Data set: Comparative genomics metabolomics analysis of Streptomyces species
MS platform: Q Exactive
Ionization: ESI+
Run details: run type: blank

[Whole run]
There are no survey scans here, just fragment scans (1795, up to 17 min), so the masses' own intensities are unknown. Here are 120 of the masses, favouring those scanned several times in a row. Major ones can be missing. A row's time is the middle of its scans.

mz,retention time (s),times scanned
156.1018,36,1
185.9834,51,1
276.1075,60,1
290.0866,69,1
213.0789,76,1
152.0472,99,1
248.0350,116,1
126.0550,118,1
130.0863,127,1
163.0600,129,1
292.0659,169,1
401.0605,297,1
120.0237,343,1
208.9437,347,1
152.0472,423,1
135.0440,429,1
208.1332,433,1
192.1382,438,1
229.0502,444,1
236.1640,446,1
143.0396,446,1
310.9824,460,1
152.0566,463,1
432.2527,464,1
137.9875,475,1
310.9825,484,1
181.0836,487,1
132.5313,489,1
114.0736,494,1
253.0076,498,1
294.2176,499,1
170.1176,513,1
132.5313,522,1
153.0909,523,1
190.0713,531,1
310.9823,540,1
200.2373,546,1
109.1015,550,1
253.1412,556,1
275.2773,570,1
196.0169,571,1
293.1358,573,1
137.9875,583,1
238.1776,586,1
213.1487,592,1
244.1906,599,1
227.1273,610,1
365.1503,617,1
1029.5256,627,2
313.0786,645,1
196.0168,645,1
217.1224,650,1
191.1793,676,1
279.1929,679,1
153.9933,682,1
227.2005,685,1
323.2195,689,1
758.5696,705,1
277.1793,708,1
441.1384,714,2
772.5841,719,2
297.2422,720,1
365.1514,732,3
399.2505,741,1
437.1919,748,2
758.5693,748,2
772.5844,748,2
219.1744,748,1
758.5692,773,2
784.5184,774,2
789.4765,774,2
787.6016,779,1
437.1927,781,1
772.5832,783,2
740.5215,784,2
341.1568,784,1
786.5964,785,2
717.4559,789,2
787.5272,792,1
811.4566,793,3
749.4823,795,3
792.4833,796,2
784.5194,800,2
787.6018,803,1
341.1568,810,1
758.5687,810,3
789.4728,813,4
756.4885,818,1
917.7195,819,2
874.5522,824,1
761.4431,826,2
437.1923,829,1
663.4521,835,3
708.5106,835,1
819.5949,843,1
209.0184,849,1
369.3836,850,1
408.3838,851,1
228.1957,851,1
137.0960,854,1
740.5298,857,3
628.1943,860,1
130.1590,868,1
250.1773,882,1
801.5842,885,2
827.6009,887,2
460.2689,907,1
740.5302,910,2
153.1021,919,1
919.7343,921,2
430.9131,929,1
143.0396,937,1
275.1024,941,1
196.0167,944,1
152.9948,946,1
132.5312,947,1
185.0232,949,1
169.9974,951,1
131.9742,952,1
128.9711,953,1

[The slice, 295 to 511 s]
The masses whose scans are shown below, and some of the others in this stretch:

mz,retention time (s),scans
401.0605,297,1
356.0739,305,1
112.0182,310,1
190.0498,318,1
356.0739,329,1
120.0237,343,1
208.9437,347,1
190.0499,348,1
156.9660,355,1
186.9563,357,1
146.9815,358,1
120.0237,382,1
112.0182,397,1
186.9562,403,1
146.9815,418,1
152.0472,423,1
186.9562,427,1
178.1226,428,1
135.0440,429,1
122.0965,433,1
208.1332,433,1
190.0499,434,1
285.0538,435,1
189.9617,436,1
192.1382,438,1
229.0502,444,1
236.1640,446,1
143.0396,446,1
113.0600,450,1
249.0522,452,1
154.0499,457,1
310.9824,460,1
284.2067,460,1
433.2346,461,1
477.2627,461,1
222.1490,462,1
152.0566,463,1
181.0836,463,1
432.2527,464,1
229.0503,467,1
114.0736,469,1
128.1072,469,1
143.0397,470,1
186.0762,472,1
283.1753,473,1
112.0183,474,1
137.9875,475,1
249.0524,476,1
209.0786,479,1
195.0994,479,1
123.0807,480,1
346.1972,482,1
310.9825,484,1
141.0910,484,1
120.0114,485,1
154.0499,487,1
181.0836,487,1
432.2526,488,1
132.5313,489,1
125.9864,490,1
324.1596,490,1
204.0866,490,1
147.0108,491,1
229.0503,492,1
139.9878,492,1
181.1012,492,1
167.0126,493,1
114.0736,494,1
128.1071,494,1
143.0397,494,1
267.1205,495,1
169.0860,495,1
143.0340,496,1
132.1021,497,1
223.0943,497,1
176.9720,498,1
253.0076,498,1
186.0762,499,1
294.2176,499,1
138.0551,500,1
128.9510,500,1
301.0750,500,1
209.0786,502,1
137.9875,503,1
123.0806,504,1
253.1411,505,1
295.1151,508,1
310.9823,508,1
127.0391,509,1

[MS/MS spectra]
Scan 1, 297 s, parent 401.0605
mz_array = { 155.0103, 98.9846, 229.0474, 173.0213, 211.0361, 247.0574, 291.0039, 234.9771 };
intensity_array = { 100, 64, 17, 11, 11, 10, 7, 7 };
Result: [M+H]+ of C9H22O13P2; a weak lead is bis(glycerophospho)glycerol, O=P(O)(OCC(O)CO)OCC(O)COP(=O)(O)OCC(O)CO or something close to it. Class: Organic phosphoric acids and derivatives.
Fragment ions: 291.0039 C6H13O9P2+; 234.9771 C3H9O8P2+; 229.0474 C6H14O7P+; 173.0213 C3H10O6P+; 155.0103 C3H8O5P+; 98.9846 H4O4P+
Ranked candidates for C9H22O13P2 [M+H]+: bis(glycerophospho)glycerol, O=P(O)(OCC(O)CO)OCC(O)COP(=O)(O)OCC(O)CO 37%; O=P(O)(OCC(O)CO)OP(=O)(OCC(O)CO)OCC(O)CO 8%; none of these 55%

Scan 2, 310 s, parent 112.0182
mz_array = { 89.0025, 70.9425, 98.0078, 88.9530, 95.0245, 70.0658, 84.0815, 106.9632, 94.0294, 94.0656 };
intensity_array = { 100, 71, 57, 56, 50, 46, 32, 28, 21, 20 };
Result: No confident formula. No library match.

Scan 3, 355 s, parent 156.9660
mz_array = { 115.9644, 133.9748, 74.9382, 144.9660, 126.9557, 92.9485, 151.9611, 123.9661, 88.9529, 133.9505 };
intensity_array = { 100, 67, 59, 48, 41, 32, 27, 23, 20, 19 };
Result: Reads as inorganic or metal-containing ion.

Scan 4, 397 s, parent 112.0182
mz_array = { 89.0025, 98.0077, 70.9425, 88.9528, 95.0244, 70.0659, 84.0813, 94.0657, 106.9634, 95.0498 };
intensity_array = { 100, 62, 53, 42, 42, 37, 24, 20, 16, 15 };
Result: No confident formula. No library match.

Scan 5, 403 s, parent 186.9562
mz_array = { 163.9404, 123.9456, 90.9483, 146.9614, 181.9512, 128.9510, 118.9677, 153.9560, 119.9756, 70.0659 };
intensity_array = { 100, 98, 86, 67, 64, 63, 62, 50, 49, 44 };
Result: Reads as inorganic or metal-containing ion.

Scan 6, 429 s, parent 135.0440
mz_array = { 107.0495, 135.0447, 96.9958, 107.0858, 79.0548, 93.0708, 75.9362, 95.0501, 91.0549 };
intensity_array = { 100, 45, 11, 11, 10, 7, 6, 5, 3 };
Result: Composition C8H7O2+; not identified further.
Fragment ions: 135.0447 C8H7O2+ precursor; 107.0495 C7H7O+; 79.0548 C6H7+
Ranked candidates: Mandelic acid, O=C(O)C(O)c1ccccc1 as [M+H-H2O]+ 17%; Phenoxyacetic acid, O=C(O)COc1ccccc1 as [M+H-H2O]+ 5%; 4-hydroxyphenylacetic acid, O=C(O)Cc1ccc(O)cc1 as [M+H-H2O]+ 4%; 2-Coumaranone, O=C1Cc2ccccc2O1 as [M+H]+ 4%; 3-Hydroxyphenylacetic acid, O=C(O)Cc1cccc(O)c1 as [M+H-H2O]+ 3%; none of these 67%

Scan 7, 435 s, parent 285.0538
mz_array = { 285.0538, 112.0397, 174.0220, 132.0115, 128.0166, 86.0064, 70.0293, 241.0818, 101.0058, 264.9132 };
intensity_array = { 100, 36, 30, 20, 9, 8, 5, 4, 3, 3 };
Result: Level 4: C11H12N2O5S | [M+H]+.
Fragment ions: 285.0538 C11H13N2O5S+ precursor; 174.0220 C6H8NO3S+; 132.0115 C4H6NO2S+; 128.0166 C5H6NOS+; 112.0397 C5H6NO2+; 101.0058 C4H5OS+; 86.0064 C3H4NS+; 70.0293 C3H4NO+

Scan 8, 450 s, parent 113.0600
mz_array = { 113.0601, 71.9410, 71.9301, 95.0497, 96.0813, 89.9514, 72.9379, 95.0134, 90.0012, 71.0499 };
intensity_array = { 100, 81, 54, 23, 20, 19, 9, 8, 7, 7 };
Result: Ion formula probably C6H9O2+.

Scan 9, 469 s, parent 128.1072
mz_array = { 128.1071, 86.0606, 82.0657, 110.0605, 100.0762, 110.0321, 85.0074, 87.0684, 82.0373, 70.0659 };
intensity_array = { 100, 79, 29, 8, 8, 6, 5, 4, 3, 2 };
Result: Composition C7H14NO+; not identified further.
Fragment ions: 128.1071 C7H14NO+ precursor; 100.0762 C5H10NO+; 86.0606 C4H8NO+; 82.0657 C5H8N+

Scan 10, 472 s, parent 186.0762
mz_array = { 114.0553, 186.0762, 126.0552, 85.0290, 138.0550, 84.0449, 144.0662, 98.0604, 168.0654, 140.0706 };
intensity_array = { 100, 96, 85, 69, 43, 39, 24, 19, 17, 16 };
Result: Composition C8H12NO4+; not identified further.
Fragment ions: 186.0762 C8H12NO4+ precursor; 168.0654 C8H10NO3+; 144.0662 C6H10NO3+; 140.0706 C7H10NO2+; 138.0550 C7H8NO2+; 126.0552 C6H8NO2+; 114.0553 C5H8NO2+; 98.0604 C5H8NO+; 85.0290 C4H5O2+; 84.0449 C4H6NO+

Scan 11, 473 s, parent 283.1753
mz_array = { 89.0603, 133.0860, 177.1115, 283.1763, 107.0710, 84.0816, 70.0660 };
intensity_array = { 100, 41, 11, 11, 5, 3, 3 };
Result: Best structure, with high confidence: Hexaethylene glycol, OCCOCCOCCOCCOCCOCCO (C12H26O7, [M+H]+).
Fragment ions: 283.1763 C12H27O7+ precursor; 133.0860 C6H13O3+ (*CCOCCOCCO); 107.0710 C4H11O3+ (*OCCOCCO); 89.0603 C4H9O2+ (*CCOCCO)
Ranked candidates for C12H26O7 [M+H]+: Hexaethylene glycol, OCCOCCOCCOCCOCCOCCO 94%; none of these 6%

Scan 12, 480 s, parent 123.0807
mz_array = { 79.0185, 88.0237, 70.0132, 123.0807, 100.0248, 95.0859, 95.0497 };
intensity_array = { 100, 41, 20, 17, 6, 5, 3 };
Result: C8H11O+; most likely C8H10O as [M+H]+. No structure assigned.
Fragment ions: 123.0807 C8H11O+ precursor; 95.0859 C7H11+; 79.0185 C5H3O+

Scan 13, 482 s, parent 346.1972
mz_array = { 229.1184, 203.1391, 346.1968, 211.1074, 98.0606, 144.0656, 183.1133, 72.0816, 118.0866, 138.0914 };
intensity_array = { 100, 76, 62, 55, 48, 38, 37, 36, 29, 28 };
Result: C15H28N3O6+; most likely C15H27N3O6 as [M+H]+. No structure assigned.
Fragment ions: 346.1968 C15H28N3O6+ precursor; 229.1184 C10H17N2O4+; 203.1391 C9H19N2O3+; 183.1133 C9H15N2O2+; 144.0656 C6H10NO3+; 138.0914 C8H12NO+; 118.0866 C5H12NO2+; 98.0606 C5H8NO+; 72.0816 C4H10N+

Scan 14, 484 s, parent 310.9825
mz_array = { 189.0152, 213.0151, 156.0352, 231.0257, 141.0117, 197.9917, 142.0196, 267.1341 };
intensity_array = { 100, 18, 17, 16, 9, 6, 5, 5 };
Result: Losses from the precursor: SO3 to 231.0257. Formula candidates: C7H9N2O8P2+ 0.11. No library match.

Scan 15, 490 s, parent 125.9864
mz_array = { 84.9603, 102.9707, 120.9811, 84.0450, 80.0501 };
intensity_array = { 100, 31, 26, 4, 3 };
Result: Reads as calcium adduct ion (CaC3H4NO2+).

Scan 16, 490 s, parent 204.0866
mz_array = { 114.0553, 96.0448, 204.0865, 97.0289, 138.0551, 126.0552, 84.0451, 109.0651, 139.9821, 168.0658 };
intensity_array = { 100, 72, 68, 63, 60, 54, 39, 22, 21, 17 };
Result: Composition C8H14NO5+; not identified further.
Fragment ions: 204.0865 C8H14NO5+ precursor; 168.0658 C8H10NO3+; 138.0551 C7H8NO2+; 126.0552 C6H8NO2+; 114.0553 C5H8NO2+; 109.0651 C7H9O+; 97.0289 C5H5O2+; 96.0448 C5H6NO+; 84.0451 C4H6NO+

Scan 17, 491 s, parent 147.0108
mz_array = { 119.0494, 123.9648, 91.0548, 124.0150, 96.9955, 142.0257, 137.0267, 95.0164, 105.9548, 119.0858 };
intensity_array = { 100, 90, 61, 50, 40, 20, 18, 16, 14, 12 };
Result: No confident formula. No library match.

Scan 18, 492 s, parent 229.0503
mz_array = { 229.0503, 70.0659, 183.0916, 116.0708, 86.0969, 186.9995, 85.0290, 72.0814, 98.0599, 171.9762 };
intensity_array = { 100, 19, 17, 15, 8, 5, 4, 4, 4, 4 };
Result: Small ions: 72.0814 C4H10N+, 70.0659 C4H8N+. No confident formula. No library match.

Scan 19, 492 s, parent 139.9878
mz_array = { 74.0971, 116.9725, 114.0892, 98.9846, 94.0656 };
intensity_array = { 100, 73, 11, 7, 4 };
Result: Reads as inorganic or metal-containing ion. A better scan would help confirm this.

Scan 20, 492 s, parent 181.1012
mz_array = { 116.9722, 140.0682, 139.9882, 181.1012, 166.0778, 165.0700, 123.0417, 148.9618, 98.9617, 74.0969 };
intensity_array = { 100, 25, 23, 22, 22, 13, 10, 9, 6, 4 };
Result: Ion formula probably C14H13+. This spectrum alone may not be enough to confirm it. Some main peaks are unassigned, so the spectrum may be mixed.

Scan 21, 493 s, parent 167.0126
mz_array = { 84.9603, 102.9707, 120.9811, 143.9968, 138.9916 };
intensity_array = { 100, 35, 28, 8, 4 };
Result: Reads as inorganic or metal-containing ion.

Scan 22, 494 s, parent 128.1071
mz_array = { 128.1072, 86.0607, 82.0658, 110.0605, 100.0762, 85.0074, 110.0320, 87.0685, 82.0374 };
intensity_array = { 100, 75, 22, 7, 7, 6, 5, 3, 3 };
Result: Composition C7H14NO+; not identified further.
Fragment ions: 128.1072 C7H14NO+ precursor; 100.0762 C5H10NO+; 86.0607 C4H8NO+; 82.0658 C5H8N+

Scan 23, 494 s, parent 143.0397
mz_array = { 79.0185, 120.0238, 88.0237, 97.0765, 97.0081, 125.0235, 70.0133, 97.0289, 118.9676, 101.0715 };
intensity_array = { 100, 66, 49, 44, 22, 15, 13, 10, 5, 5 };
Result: No confident formula. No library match.

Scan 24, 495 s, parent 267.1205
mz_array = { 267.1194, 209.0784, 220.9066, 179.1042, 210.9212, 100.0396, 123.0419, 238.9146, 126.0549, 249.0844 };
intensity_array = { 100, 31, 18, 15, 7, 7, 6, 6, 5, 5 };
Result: Small ions: 100.0396 C4H6NO2+. No confident formula. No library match.

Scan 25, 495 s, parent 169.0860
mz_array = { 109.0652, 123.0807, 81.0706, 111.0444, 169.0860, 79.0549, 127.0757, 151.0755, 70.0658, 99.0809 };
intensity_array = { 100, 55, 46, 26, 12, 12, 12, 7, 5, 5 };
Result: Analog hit: 3-hydroxy-4,6-nonadienoic acid | CCC=CC=CC(O)CC(=O)O | [M+H-H2O]+ | delta +15.9949 | +O. Ion formula C9H13O3+. The formula is firmer than the structure.
Fragment ions: 169.0860 C9H13O3+ precursor; 151.0755 C9H11O2+; 127.0757 C7H11O2+; 123.0807 C8H11O+; 111.0444 C6H7O2+; 109.0652 C7H9O+; 81.0706 C6H9+; 79.0549 C6H7+

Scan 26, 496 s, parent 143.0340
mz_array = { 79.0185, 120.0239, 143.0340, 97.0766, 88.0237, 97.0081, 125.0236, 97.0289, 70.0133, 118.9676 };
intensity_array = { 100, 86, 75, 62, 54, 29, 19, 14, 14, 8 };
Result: C6H7O4+; most likely C6H6O4 as [M+H]+. No structure assigned.

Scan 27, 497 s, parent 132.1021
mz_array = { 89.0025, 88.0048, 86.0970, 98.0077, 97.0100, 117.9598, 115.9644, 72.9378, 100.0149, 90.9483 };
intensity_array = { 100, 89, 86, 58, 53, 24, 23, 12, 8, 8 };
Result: C6H14NO2+; most likely C6H13NO2 as [M+H]+. No structure assigned. Some main peaks are unassigned, so the spectrum may be mixed.

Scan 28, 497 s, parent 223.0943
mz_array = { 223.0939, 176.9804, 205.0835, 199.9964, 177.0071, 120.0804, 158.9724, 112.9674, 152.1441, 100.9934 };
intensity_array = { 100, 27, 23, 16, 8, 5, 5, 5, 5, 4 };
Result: No confident formula. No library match.

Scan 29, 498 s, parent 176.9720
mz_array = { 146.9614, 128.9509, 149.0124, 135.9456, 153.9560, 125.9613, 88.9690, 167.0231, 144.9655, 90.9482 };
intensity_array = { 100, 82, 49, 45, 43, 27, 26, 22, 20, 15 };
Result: Reads as iron adduct ion (FeC4H6N2ONa+).

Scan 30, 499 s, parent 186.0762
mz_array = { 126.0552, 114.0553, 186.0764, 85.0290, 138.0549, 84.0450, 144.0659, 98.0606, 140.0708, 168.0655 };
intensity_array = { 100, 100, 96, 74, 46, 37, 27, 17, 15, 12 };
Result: Composition C8H12NO4+; not identified further.
Fragment ions: 186.0764 C8H12NO4+ precursor; 168.0655 C8H10NO3+; 144.0659 C6H10NO3+; 140.0708 C7H10NO2+; 138.0549 C7H8NO2+; 126.0552 C6H8NO2+; 114.0553 C5H8NO2+; 98.0606 C5H8NO+; 85.0290 C4H5O2+; 84.0450 C4H6NO+

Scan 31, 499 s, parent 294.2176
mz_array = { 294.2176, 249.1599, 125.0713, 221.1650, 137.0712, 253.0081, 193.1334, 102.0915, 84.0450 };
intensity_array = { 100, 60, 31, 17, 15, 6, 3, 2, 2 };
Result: Losses from the precursor: C2H7N to 249.1599. Formula candidates: C16H28N3O2+ 0.89. If C16H28N3O2+: fragments: 249.1599 C14H21N2O2+, 221.1650 C13H21N2O+, 193.1334 C11H17N2O+, 137.0712 C7H9N2O+, 125.0713 C6H9N2O+. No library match.

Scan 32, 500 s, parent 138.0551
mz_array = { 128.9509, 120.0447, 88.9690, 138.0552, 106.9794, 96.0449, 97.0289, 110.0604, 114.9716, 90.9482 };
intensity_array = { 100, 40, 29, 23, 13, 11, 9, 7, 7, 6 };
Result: Composition C7H8NO2+; not identified further. Some main peaks are unassigned, so the spectrum may be mixed.

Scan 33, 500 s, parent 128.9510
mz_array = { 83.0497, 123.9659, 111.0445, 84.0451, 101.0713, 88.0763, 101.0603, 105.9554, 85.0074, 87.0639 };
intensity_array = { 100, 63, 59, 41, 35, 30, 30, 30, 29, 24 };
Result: No confident formula. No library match.

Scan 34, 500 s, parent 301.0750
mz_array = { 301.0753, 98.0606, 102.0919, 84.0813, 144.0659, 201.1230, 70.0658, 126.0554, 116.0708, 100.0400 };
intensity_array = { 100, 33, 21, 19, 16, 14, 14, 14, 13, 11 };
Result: Small ions: 100.0400 C4H6NO2+, 98.0606 C5H8NO+, 84.0813 C5H10N+, 70.0658 C4H8N+. Formula candidates: C8H14N4NaO7+ 0.11. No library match.

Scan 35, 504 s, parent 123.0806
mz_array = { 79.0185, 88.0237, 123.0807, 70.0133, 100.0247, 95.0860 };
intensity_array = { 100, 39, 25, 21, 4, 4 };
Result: C8H11O+; most likely C8H10O as [M+H]+. No structure assigned.
Fragment ions: 123.0807 C8H11O+ precursor; 79.0185 C5H3O+

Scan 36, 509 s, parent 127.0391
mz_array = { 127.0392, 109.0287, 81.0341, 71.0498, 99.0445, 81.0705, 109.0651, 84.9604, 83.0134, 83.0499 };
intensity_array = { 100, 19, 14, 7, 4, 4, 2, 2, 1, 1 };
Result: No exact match. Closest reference: 3,4-dihydroxyphenylglycol, OCC(O)c1ccc(O)c(O)c1 ([M+H-H2O]+ 153.0546), shifted by -26.0157 (-C2H2). Ion formula C6H7O3+. Treat the relationship as a lead only.
Fragment ions: 127.0392 C6H7O3+ precursor; 109.0287 C6H5O2+; 99.0445 C5H7O2+; 83.0499 C5H7O+; 83.0134 C4H3O2+; 81.0341 C5H5O+; 71.0498 C4H7O+

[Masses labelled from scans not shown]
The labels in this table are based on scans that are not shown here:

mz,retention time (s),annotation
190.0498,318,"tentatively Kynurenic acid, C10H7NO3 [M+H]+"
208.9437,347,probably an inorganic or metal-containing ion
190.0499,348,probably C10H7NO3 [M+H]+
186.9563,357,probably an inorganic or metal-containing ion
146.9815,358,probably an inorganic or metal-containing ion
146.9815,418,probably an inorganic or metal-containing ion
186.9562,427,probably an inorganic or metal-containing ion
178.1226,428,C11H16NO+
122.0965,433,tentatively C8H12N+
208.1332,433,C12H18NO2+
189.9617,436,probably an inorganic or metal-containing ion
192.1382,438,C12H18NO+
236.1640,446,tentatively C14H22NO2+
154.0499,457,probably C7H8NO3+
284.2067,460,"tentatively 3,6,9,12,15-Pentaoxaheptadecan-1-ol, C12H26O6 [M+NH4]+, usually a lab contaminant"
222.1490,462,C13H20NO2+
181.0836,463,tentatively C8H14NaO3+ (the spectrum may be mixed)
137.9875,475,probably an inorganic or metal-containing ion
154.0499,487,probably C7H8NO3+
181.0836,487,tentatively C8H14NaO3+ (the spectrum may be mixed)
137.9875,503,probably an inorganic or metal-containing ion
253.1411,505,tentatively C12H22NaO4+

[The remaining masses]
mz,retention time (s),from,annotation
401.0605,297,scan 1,"tentatively bis(glycerophospho)glycerol or an isomer, C9H22O13P2 [M+H]+"
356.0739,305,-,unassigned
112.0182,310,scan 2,unassigned
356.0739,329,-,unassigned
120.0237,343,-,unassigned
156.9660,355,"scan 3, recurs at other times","probably an inorganic or metal-containing ion (perhaps background, or a peak's tail)"
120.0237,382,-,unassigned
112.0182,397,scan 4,unassigned
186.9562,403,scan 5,probably an inorganic or metal-containing ion
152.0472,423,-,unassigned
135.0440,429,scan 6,C8H7O2+
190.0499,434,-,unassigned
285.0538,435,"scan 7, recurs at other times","probably C11H12N2O5S [M+H]+ (perhaps background, or a peak's tail)"
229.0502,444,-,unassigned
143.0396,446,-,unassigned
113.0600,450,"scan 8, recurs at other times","tentatively C6H9O2+ (perhaps background, or a peak's tail)"
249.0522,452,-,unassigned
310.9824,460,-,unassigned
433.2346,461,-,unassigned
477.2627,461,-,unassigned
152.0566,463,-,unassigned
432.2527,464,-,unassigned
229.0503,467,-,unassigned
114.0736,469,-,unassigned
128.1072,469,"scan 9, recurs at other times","C7H14NO+ (perhaps background, or a peak's tail)"
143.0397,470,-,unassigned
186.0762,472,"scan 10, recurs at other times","C8H12NO4+ (perhaps background, or a peak's tail)"
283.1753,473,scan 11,"Hexaethylene glycol, C12H26O7 [M+H]+, usually a lab contaminant"
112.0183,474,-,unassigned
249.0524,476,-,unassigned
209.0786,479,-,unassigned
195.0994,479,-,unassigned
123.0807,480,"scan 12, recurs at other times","probably C8H10O [M+H]+ (perhaps background, or a peak's tail)"
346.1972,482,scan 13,probably C15H27N3O6 [M+H]+
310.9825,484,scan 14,unassigned
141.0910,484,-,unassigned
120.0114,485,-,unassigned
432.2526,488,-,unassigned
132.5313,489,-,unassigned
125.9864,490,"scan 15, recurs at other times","probably a calcium adduct ion (perhaps background, or a peak's tail)"
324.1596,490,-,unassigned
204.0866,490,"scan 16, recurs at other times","C8H14NO5+ (perhaps background, or a peak's tail)"
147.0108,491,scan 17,unassigned
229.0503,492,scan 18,unassigned
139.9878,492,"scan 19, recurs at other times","probably an inorganic or metal-containing ion (perhaps background, or a peak's tail)"
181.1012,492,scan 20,tentatively C14H13+ (the spectrum may be mixed)
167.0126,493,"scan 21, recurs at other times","probably an inorganic or metal-containing ion (perhaps background, or a peak's tail)"
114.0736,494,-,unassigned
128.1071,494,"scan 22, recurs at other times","C7H14NO+ (perhaps background, or a peak's tail)"
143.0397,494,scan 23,unassigned
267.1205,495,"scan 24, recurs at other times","unassigned (perhaps background, or a peak's tail)"
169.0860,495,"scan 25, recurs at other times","C9H13O3+ (perhaps background, or a peak's tail)"
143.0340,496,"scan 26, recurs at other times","probably C6H6O4 [M+H]+ (perhaps background, or a peak's tail)"
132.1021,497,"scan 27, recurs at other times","probably C6H13NO2 [M+H]+ (the spectrum may be mixed) (perhaps background, or a peak's tail)"
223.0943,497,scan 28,unassigned
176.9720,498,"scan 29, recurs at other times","probably an iron adduct ion (perhaps background, or a peak's tail)"
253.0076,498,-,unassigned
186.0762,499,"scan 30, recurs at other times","C8H12NO4+ (perhaps background, or a peak's tail)"
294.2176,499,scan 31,unassigned
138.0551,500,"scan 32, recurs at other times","probably C7H8NO2+ (the spectrum may be mixed) (perhaps background, or a peak's tail)"
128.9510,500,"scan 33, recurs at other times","unassigned (perhaps background, or a peak's tail)"
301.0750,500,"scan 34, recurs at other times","unassigned (perhaps background, or a peak's tail)"
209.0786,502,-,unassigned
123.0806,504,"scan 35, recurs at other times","probably C8H10O [M+H]+ (perhaps background, or a peak's tail)"
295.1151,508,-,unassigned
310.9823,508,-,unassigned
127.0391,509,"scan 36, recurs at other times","C6H7O3+ (perhaps background, or a peak's tail)"